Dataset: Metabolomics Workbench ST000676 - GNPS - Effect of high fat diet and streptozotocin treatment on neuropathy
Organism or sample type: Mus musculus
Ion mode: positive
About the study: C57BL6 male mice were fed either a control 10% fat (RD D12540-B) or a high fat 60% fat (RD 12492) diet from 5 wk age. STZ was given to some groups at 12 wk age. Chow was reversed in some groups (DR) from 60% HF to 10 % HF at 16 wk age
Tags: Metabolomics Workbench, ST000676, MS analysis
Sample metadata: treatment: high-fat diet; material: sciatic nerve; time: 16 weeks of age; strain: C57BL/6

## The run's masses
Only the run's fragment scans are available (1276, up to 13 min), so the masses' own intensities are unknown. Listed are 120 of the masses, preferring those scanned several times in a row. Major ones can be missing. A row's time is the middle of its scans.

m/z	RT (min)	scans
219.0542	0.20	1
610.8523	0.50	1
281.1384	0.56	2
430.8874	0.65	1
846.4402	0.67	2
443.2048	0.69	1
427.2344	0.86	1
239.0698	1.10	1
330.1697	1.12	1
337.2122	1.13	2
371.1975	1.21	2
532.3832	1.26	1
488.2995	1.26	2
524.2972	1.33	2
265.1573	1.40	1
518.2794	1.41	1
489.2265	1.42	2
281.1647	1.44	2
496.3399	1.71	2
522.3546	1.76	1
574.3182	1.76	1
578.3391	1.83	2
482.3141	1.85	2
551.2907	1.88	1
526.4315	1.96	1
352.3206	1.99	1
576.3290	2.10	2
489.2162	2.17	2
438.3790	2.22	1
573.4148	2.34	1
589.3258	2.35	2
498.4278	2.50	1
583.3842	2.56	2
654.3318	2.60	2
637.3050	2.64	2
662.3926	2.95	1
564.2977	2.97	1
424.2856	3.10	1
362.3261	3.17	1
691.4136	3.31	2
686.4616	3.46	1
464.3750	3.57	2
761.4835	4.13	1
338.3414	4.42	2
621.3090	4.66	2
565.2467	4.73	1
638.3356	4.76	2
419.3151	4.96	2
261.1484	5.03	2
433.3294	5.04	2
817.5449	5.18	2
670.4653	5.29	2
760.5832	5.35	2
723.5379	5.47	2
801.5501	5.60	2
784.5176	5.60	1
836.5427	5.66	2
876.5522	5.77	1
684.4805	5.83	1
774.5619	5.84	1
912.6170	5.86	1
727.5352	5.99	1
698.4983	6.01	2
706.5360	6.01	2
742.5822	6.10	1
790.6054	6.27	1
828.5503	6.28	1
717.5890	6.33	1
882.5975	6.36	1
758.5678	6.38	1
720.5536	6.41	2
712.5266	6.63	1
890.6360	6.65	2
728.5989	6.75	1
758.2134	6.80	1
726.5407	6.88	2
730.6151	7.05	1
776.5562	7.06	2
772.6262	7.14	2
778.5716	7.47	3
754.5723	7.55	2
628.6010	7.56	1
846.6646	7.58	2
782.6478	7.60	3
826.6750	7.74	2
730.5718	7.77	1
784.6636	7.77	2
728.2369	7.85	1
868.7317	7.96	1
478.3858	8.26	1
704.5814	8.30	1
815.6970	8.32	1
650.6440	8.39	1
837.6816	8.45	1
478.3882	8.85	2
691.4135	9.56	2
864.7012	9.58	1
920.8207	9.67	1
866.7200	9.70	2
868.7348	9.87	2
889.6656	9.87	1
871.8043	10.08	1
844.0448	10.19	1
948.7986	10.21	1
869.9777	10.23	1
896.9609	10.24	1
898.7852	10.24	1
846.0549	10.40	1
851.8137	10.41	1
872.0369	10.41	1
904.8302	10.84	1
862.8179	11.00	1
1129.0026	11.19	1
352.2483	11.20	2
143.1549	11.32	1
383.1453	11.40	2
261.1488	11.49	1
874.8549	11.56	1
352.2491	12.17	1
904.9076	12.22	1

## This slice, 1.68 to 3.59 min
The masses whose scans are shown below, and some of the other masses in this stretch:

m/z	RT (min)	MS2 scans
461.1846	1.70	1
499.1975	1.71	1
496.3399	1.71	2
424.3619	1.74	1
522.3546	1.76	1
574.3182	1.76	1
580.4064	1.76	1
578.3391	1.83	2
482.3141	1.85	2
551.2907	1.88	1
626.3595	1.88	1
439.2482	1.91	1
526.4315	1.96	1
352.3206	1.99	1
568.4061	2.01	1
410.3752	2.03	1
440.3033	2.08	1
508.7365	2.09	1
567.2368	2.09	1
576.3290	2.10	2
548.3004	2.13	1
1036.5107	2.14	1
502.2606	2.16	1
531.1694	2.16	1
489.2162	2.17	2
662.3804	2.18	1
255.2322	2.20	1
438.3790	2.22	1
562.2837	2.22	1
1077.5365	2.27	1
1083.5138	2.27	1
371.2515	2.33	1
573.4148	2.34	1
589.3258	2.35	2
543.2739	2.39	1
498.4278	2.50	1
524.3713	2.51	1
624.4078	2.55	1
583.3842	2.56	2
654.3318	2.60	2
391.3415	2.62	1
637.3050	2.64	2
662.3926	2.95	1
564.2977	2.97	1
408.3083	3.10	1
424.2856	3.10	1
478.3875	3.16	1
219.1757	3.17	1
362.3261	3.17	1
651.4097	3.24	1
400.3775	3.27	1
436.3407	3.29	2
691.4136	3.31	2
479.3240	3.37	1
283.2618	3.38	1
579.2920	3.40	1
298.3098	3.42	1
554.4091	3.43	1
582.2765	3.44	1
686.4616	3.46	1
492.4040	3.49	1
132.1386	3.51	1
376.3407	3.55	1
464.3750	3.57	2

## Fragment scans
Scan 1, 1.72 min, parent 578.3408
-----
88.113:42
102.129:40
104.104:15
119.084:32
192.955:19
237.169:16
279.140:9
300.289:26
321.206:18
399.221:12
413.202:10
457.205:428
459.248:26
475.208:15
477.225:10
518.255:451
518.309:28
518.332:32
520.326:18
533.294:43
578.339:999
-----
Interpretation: By mass alone: 102.129 C6H16N+, 88.113 C5H14N+.

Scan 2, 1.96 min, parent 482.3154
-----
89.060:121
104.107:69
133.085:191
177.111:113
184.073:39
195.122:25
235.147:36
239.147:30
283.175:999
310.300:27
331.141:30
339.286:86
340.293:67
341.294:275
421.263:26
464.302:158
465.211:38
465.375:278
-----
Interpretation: By mass alone: 104.107 C5H14NO+, 89.060 C4H9O2+.

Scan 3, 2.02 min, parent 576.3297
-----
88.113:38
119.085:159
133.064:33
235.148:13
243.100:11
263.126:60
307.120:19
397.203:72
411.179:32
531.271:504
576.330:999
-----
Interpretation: Precursor loses C2H7N to 531.271. By mass alone: 119.085 C9H11+, 88.113 C5H14N+. Formula candidates: C28H51NO9P+ 0.24; C35H46NO6+ 0.21.

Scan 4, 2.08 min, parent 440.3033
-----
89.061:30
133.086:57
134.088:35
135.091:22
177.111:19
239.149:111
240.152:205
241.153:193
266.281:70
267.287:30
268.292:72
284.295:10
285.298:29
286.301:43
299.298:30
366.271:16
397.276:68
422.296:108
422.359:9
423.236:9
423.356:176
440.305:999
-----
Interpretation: Ion formula probably C21H45NO6P+. The selected precursor is its M+2 isotope peak.

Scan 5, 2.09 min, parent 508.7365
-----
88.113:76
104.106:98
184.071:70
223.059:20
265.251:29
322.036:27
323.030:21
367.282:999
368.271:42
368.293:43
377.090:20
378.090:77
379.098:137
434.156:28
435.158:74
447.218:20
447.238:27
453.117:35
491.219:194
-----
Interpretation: By mass alone: 104.106 C5H14NO+, 88.113 C5H14N+.

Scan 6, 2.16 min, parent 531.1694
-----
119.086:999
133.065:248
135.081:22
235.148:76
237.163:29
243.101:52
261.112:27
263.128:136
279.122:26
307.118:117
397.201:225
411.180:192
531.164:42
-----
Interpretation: By mass alone: 119.086 C9H11+. Formula candidates: C27H33O7P2+ 0.21.

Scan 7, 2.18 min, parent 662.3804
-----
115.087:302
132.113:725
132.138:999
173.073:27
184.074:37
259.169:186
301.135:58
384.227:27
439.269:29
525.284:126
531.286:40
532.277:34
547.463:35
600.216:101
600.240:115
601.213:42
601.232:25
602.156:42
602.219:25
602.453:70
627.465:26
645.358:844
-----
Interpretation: Precursor loses NH3 to 645.358. By mass alone: 132.138 C7H18NO+, 132.113 C5H14N3O+, 115.087 C5H11N2O+.

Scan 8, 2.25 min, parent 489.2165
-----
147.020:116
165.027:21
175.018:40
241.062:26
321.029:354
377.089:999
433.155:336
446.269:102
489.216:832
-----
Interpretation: Ion formula probably C23H39O7P2+. Another ion of the same compound would help confirm this.
Annotated peaks:
  147.020 C5H8O3P+
  321.029 C11H15O7P2+
  377.089 C15H23O7P2+
  433.155 C19H31O7P2+ (loss of C4H8)
  489.216 C23H39O7P2+ precursor

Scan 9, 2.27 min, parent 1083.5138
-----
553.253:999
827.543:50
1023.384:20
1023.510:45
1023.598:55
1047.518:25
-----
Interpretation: Ion formula probably C66H76NaO12+. Another ion of the same compound would help confirm this. Some main peaks are unassigned, so the spectrum may be mixed.

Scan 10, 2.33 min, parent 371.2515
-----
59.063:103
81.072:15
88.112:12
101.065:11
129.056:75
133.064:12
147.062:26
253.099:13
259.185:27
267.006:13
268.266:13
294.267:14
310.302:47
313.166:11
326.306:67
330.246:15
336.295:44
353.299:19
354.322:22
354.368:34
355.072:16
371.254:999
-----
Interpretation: By mass alone: 88.112 C5H14N+.

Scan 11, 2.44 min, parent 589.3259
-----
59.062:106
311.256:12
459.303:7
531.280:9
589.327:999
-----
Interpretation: Ion formula probably C35H45N2O6+. Another ion of the same compound would help confirm this.

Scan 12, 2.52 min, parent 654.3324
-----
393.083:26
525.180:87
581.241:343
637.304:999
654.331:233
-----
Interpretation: [M+NH4]+ of C33H50O8P2; best candidate, uncertain: CC(C)(C)c1ccc(OP2(=O)OCC3(CO2)COP(=O)(Oc2ccc(C(C)(C)C)cc2C(C)(C)C)OC3)c(C(C)(C)C)c1.
Annotated peaks:
  525.180 C25H35O8P2+
  581.241 C29H43O8P2+ (loss of C4H11N)
  637.304 C33H51O8P2+ (loss of NH3)
  654.331 C33H54NO8P2+ precursor
Possible structures for C33H50O8P2 [M+NH4]+ (probability):
  CC(C)(C)c1ccc(OP2(=O)OCC3(CO2)COP(=O)(Oc2ccc(C(C)(C)C)cc2C(C)(C)C)OC3)c(C(C)(C)C)c1: 0.55
  other: 0.45

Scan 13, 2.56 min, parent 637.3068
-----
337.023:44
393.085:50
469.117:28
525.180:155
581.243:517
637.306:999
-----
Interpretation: Comes out with scan 12, and together they fit one molecule, C33H50O8P2, as [M+NH4]+ there and [M+H]+ here. That would make the ion C33H51O8P2+.
Annotated peaks:
  337.023 C11H15O8P2+
  393.085 C15H23O8P2+
  469.117 C21H27O8P2+
  525.180 C25H35O8P2+
  581.243 C29H43O8P2+ (loss of C4H8)
  637.306 C33H51O8P2+ precursor

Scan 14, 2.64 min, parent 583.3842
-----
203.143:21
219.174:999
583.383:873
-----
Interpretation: Ion formula probably C33H51N4O5+.
Annotated peaks:
  219.174 C15H23O+
  583.383 C33H51N4O5+ precursor
Possible structures for C33H47N3O5 [M+NH4]+ (probability):
  CC(C)(C)c1cc(Cn2c(=O)[nH]c(=O)n(Cc3cc(C(C)(C)C)c(O)c(C(C)(C)C)c3)c2=O)cc(C(C)(C)C)c1O: 0.46
  other: 0.54

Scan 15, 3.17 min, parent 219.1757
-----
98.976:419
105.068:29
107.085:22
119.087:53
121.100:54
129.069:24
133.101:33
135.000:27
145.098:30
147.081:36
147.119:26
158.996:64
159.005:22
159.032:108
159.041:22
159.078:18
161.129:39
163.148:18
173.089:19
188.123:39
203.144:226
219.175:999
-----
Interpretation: By mass alone: 133.101 C10H13+, 107.085 C8H11+.

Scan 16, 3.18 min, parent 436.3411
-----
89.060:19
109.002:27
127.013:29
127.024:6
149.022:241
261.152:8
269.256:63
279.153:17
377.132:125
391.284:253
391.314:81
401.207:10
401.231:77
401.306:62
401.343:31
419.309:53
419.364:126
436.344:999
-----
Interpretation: Ion formula probably C26H46NO4+.

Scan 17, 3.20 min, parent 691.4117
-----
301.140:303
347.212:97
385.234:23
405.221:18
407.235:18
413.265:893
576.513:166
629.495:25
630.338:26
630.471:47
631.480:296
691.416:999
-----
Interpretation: Ion formula probably C40H60NaO8+. A better scan would help confirm this.
Annotated peaks:
  301.140 C16H22NaO4+
  691.416 C40H60NaO8+ precursor

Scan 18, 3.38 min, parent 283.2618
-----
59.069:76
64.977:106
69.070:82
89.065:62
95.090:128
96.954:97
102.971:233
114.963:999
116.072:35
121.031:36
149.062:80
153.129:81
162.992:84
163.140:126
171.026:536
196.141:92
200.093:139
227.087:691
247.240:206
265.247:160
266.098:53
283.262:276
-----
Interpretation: The ion is C18H35O2+.

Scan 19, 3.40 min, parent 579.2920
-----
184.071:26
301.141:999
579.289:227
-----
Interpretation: The ion is C32H44NaO8+. A better scan would help confirm this.

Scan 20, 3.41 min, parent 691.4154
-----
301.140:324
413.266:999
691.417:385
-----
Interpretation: The ion is C40H60NaO8+. A better scan would help confirm this.
Annotated peaks:
  301.140 C16H22NaO4+
  691.417 C40H60NaO8+ precursor

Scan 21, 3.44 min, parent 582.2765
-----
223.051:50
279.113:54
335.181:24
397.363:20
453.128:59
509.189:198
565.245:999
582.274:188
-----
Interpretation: Ion formula probably C29H46NO7P2+.
Annotated peaks:
  223.051 C11H12O3P+
  565.245 C29H43O7P2+ (loss of NH3)
  582.274 C29H46NO7P2+ precursor

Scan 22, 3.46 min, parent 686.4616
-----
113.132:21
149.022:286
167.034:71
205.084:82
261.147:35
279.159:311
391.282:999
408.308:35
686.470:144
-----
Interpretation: Ion formula probably C40H64NO8+. Another ion of the same compound would help confirm this.
Annotated peaks:
  149.022 C8H5O3+
  167.034 C8H7O4+
  205.084 C12H13O3+
  279.159 C16H23O4+
  391.282 C24H39O4+

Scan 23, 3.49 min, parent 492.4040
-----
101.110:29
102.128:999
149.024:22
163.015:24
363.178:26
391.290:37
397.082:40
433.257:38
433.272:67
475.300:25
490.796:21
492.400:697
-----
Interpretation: Ion formula probably C30H54NO4+. A better scan would help confirm this.
Annotated peaks:
  102.128 C6H16N+
  492.400 C30H54NO4+ precursor

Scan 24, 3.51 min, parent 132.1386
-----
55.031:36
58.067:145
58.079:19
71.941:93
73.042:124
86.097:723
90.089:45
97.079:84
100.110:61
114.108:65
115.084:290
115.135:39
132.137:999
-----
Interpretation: Precursor loses C2H6O to 86.097. By mass alone: 86.097 C5H12N+. Possible markers: 86.097 (leucine or isoleucine immonium).

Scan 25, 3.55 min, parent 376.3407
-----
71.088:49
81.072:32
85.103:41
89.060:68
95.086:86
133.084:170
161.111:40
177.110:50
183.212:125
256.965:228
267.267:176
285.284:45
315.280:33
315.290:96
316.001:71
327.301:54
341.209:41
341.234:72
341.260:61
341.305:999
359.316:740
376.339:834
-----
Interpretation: Ion formula probably C21H46NO4+. Another ion of the same compound would help confirm this.
Annotated peaks:
  95.086 C7H11+
  267.267 C18H35O+
  315.290 C19H39O3+ (loss of C2H7NO)
  341.305 C21H41O3+ (loss of H2O + NH3)
  359.316 C21H43O4+ (loss of NH3)
  376.339 C21H46NO4+ precursor

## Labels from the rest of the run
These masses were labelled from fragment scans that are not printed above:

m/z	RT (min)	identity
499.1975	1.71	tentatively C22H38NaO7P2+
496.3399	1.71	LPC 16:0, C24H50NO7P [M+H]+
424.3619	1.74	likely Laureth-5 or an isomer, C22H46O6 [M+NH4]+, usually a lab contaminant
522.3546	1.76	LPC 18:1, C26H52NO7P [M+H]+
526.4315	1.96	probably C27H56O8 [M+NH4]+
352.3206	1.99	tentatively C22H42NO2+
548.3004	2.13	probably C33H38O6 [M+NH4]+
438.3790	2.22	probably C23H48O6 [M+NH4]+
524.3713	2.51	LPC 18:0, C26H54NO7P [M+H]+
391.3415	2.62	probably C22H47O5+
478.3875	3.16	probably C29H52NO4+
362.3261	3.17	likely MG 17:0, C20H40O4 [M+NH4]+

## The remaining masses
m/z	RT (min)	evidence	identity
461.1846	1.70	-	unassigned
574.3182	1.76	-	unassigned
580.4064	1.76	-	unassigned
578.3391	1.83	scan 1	unassigned
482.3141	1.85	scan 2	unassigned
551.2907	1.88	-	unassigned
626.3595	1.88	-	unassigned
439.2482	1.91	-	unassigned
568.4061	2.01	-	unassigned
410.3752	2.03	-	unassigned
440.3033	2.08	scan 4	perhaps an isotope peak of C21H45NO6P+
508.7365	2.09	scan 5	unassigned
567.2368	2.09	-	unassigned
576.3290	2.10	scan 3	unassigned
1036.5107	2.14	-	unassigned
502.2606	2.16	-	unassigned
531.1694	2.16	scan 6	unassigned
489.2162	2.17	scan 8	tentatively C23H39O7P2+
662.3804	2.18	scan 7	unassigned
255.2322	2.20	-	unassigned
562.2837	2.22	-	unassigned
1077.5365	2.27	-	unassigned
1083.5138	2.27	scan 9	tentatively C66H76NaO12+ (the spectrum may be mixed)
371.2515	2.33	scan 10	unassigned
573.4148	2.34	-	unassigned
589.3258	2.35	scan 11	tentatively C35H45N2O6+
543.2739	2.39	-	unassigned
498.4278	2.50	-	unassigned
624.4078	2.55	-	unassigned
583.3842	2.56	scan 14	tentatively C33H51N4O5+
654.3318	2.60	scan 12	tentatively CC(C)(C)c1ccc(OP2(=O)OCC3(CO2)COP(=O)(Oc2ccc(C(C)(C)C)cc2C(C)(C)C)OC3)c(C(C)(C)C)c1, C33H50O8P2 [M+NH4]+, usually a lab contaminant
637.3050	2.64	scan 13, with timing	probably [M+H]+ of the molecule that gives 654.3318 (C33H50O8P2), usually a lab contaminant
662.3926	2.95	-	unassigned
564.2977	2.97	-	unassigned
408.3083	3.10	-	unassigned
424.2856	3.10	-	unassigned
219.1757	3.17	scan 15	unassigned
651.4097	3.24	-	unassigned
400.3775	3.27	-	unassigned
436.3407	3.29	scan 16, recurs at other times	tentatively C26H46NO4+ (perhaps background, or a peak's tail)
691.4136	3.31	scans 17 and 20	tentatively C40H60NaO8+
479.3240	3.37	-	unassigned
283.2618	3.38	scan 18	probably C18H35O2+
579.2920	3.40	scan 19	probably C32H44NaO8+
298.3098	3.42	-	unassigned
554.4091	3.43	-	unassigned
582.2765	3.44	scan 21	tentatively C29H46NO7P2+
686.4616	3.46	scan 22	tentatively C40H64NO8+
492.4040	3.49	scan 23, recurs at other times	tentatively C30H54NO4+ (perhaps background, or a peak's tail)
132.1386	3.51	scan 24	unassigned
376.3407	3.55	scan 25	tentatively C21H46NO4+
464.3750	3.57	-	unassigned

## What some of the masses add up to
- At 2.60 min, 2 masses probably come from one molecule, tentatively CC(C)(C)c1ccc(OP2(=O)OCC3(CO2)COP(=O)(Oc2ccc(C(C)(C)C)cc2C(C)(C)C)OC3)c(C(C)(C)C)c1 (C33H50O8P2), usually a lab contaminant: 654.3318 [M+NH4]+ and 637.3050 [M+H]+.